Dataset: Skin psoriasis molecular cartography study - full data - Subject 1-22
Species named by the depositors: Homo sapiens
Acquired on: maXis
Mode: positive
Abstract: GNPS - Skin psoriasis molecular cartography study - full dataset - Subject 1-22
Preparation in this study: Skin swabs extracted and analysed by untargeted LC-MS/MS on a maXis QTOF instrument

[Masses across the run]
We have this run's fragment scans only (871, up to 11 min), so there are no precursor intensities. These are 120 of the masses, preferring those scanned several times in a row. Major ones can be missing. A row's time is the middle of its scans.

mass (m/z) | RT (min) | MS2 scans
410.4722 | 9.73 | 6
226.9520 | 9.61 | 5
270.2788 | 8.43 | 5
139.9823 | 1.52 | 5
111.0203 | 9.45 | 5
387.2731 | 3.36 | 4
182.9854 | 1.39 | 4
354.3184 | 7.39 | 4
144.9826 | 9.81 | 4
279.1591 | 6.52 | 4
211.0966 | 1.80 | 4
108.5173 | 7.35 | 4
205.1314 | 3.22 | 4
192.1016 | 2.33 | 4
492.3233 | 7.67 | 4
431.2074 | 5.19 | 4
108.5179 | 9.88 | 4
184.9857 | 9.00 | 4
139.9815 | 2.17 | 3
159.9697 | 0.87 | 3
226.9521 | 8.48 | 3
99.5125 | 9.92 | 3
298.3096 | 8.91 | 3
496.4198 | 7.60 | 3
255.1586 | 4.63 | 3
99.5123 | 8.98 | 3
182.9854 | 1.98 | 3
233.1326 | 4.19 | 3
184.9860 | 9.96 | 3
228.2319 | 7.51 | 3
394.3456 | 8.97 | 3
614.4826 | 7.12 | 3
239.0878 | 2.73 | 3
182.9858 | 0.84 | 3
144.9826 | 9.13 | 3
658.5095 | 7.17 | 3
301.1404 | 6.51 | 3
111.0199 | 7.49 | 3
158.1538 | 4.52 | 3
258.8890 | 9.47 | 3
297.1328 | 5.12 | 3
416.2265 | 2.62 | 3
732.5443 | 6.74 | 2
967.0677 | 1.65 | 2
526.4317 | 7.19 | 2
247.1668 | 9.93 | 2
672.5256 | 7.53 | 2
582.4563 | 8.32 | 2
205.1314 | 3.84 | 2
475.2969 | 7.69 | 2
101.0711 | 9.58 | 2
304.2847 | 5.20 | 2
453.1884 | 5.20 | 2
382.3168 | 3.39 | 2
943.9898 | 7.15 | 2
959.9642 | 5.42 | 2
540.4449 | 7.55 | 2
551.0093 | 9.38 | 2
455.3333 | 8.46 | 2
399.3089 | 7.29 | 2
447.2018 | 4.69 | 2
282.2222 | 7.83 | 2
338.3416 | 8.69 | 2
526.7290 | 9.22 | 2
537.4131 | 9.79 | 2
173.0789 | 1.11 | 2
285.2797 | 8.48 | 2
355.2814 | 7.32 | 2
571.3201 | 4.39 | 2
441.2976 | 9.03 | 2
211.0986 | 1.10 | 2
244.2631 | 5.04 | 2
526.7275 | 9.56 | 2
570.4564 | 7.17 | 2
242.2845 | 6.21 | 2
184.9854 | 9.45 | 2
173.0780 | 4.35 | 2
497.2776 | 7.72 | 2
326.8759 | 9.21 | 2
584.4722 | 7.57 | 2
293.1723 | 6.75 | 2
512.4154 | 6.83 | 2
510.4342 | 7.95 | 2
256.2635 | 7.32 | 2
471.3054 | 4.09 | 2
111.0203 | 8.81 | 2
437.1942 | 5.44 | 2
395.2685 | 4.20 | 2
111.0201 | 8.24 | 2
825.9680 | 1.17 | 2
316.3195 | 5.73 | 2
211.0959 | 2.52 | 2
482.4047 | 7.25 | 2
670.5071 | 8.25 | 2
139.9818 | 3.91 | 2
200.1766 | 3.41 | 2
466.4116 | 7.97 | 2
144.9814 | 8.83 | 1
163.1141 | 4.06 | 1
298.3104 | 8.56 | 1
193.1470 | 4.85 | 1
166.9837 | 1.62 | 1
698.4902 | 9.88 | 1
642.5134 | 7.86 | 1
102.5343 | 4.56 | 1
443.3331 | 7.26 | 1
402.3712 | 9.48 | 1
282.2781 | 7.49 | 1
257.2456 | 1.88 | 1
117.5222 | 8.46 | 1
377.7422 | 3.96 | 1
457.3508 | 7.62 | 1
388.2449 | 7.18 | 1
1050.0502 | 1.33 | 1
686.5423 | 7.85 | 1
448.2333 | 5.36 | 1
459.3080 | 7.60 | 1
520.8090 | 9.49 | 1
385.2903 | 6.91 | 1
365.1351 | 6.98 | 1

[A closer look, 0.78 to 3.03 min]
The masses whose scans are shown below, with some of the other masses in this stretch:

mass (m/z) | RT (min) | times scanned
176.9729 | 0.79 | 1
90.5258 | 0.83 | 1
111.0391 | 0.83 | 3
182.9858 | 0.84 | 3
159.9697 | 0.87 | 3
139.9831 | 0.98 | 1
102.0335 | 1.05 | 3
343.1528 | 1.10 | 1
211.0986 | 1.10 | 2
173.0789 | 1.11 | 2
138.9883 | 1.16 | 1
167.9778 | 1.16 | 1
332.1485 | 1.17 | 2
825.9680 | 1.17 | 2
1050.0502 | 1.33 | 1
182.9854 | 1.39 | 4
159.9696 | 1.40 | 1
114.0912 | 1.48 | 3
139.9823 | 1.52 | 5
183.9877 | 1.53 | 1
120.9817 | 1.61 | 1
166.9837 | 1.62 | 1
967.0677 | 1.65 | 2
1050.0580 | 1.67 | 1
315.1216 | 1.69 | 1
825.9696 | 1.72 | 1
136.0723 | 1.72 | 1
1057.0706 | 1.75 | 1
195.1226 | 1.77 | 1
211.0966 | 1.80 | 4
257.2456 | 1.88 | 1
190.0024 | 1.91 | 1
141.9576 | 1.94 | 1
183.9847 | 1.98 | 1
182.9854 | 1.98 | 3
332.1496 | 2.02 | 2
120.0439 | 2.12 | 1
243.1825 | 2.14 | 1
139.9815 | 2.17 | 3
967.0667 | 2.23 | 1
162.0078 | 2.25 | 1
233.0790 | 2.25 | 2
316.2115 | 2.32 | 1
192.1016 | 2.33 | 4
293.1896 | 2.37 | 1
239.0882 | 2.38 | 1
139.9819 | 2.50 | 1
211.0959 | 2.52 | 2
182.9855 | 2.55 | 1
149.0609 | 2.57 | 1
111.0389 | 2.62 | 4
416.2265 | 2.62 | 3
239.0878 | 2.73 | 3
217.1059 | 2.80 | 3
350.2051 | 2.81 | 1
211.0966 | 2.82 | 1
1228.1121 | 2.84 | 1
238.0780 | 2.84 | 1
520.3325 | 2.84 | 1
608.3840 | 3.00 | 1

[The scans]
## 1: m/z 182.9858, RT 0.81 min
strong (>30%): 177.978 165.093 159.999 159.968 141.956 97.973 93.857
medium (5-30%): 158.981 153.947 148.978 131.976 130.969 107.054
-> Reads as inorganic or metal-containing ion. A better scan would help confirm this.

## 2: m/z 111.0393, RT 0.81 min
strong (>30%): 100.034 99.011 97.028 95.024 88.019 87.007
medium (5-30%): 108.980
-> Formula: undetermined. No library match.

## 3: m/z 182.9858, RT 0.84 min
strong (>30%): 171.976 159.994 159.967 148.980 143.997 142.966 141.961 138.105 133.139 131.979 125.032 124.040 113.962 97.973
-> Reads as inorganic or metal-containing ion. A better scan would help confirm this.

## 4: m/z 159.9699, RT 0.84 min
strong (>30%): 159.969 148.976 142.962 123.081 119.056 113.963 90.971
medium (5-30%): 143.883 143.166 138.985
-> Losses from the precursor: CH2O2 to 113.963. Best ion formula, uncertain: C4H2NO4S+. A better scan would help confirm this. Some main peaks are unassigned, so the spectrum may be mixed.

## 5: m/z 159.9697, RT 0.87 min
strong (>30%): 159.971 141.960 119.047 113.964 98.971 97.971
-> Losses from the precursor: H2O to 141.960, CH2O2 to 113.964. Best ion formula, uncertain: C4H2NO4S+.

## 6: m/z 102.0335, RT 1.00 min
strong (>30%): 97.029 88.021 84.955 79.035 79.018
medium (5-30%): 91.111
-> Formula: undetermined. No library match.

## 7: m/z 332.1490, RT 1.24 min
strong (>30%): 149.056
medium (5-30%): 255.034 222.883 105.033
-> Ion formula C18H22NO5+; adduct and structure open. Some main peaks are unassigned, so the spectrum may be mixed.

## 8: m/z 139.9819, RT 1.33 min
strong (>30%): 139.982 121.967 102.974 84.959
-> Reads as inorganic or metal-containing ion. A better scan would help confirm this.

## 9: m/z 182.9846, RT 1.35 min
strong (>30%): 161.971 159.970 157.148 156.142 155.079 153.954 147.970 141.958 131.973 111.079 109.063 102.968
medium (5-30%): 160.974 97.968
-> Reads as inorganic or metal-containing ion. A better scan would help confirm this.

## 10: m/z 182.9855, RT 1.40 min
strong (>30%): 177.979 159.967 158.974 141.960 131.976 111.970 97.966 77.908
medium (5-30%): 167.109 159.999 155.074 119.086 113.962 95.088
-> Reads as inorganic or metal-containing ion. A better scan would help confirm this.

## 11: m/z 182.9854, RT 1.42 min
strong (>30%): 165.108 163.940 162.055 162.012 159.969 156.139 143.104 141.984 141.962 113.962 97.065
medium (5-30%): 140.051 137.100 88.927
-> Reads as inorganic or metal-containing ion. A better scan would help confirm this.

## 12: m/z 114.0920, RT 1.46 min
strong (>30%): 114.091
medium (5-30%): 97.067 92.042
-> Ion formula C6H12NO+; adduct and structure open. A better scan would help confirm this.

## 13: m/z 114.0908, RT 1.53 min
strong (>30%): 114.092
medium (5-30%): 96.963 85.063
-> Ion formula C6H12NO+; adduct and structure open. A better scan would help confirm this.

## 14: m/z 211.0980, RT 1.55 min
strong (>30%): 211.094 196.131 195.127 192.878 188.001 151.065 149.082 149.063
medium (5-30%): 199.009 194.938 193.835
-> Best ion formula, uncertain: C11H15O4+. A better scan would help confirm this. Some main peaks are unassigned, so the spectrum may be mixed.

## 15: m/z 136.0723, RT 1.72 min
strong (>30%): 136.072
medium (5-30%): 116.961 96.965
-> Best ion formula, uncertain: C6H11NNaO+. This ion alone may not settle the call.

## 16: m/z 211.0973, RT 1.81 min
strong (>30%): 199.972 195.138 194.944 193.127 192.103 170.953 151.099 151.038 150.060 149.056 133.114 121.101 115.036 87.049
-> Best ion formula, uncertain: C11H15O4+. A better scan would help confirm this. Some main peaks are unassigned, so the spectrum may be mixed.

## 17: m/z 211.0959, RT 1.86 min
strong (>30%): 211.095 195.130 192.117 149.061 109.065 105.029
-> Best ion formula, uncertain: C11H15O4+. A better scan would help confirm this.

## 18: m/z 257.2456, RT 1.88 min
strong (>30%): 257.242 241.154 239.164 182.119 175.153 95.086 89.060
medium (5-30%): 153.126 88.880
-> Formula: undetermined. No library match.

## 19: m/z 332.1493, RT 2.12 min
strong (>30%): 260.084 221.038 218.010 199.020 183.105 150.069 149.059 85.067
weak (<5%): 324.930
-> Best ion formula, uncertain: C18H22NO5+.

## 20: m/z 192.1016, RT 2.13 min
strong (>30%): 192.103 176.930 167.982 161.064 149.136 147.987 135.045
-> Best ion formula, uncertain: C11H14NO2+. Some main peaks are unassigned, so the spectrum may be mixed.

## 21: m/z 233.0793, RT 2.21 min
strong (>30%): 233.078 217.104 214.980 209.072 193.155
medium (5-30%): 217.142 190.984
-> Best ion formula, uncertain: C11H14NaO4+. This ion alone may not settle the call. Some main peaks are unassigned, so the spectrum may be mixed.

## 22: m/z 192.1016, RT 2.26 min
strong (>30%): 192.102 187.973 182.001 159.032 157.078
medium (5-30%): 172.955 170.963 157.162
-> Best ion formula, uncertain: C11H14NO2+. Some main peaks are unassigned, so the spectrum may be mixed.

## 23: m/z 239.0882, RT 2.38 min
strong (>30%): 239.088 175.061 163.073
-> Best ion formula, uncertain: C10H16NaO5+. This ion alone may not settle the call.

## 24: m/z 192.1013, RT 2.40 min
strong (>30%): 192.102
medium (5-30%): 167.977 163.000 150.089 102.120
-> Best ion formula, uncertain: C11H14NO2+.

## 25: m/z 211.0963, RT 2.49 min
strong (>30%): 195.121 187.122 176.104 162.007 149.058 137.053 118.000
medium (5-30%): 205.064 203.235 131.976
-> Best ion formula, uncertain: C11H15O4+. A better scan would help confirm this. Some main peaks are unassigned, so the spectrum may be mixed.

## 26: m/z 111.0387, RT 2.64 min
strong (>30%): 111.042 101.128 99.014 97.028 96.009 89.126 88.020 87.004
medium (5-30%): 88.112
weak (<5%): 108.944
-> Formula: undetermined. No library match.

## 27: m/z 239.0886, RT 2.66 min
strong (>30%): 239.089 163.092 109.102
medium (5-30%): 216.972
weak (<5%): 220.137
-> Ion formula C10H16NaO5+; adduct and structure open. This ion alone may not settle the call.

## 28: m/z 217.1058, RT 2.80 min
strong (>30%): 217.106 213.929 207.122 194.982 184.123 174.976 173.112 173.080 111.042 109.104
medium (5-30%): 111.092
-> Best ion formula, uncertain: C9H14N4NaO+. A better scan would help confirm this. Some main peaks are unassigned, so the spectrum may be mixed.

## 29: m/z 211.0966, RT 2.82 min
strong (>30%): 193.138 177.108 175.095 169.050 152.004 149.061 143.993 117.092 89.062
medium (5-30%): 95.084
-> Losses from the precursor: C3H6 to 169.050. Best ion formula, uncertain: C11H15O4+. A better scan would help confirm this. Some main peaks are unassigned, so the spectrum may be mixed.

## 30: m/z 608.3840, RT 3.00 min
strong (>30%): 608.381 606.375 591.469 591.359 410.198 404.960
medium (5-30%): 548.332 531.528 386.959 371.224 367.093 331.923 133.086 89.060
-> Losses from the precursor: NH3 to 591.359. Ion formula C26H58NO14+; adduct and structure open. A better scan would help confirm this.

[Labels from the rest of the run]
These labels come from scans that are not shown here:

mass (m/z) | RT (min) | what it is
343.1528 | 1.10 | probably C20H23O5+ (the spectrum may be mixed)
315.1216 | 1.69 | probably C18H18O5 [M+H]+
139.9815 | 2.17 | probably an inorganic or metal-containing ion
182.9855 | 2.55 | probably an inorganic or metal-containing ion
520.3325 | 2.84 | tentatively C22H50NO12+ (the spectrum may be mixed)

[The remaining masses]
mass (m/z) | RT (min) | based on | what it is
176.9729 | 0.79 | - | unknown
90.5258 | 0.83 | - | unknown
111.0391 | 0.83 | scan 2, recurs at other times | unknown (perhaps background, or a peak's tail)
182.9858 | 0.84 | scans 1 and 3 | probably an inorganic or metal-containing ion
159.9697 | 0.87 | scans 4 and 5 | tentatively C4H2NO4S+ (the spectrum may be mixed)
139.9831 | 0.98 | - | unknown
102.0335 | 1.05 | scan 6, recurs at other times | unknown (perhaps background, or a peak's tail)
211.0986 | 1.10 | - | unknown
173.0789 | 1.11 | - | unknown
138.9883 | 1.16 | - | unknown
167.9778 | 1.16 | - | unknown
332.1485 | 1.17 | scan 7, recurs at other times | probably C18H22NO5+ (the spectrum may be mixed) (perhaps background, or a peak's tail)
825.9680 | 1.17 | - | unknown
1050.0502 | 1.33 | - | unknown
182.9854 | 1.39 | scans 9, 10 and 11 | probably an inorganic or metal-containing ion
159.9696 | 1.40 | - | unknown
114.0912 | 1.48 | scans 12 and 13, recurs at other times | probably C6H12NO+ (perhaps background, or a peak's tail)
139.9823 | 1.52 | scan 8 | probably an inorganic or metal-containing ion
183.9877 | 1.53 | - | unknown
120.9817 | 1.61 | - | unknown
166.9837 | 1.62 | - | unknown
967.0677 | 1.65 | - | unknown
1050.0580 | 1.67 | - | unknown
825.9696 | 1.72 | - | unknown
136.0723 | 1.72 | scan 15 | tentatively C6H11NNaO+
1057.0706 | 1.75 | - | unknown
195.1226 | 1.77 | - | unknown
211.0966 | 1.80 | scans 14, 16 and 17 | tentatively C11H15O4+ (the spectrum may be mixed)
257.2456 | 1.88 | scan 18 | unknown
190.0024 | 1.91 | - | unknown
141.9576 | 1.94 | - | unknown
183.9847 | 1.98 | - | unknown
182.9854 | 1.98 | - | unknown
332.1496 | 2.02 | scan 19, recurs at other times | tentatively C18H22NO5+ (perhaps background, or a peak's tail)
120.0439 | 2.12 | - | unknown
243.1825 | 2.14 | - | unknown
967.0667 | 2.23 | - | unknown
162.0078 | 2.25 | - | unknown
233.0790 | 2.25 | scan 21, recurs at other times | tentatively C11H14NaO4+ (the spectrum may be mixed) (perhaps background, or a peak's tail)
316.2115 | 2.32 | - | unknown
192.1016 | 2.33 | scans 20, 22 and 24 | tentatively C11H14NO2+ (the spectrum may be mixed)
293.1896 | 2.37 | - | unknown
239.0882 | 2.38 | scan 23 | tentatively C10H16NaO5+
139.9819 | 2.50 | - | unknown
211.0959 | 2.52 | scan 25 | tentatively C11H15O4+ (the spectrum may be mixed)
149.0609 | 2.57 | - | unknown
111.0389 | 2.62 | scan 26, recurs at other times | unknown (perhaps background, or a peak's tail)
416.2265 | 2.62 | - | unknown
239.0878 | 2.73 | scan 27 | probably C10H16NaO5+
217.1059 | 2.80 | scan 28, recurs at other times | tentatively C9H14N4NaO+ (the spectrum may be mixed) (perhaps background, or a peak's tail)
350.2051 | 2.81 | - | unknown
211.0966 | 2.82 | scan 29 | tentatively C11H15O4+ (the spectrum may be mixed)
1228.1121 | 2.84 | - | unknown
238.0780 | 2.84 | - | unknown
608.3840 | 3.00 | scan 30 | probably C26H58NO14+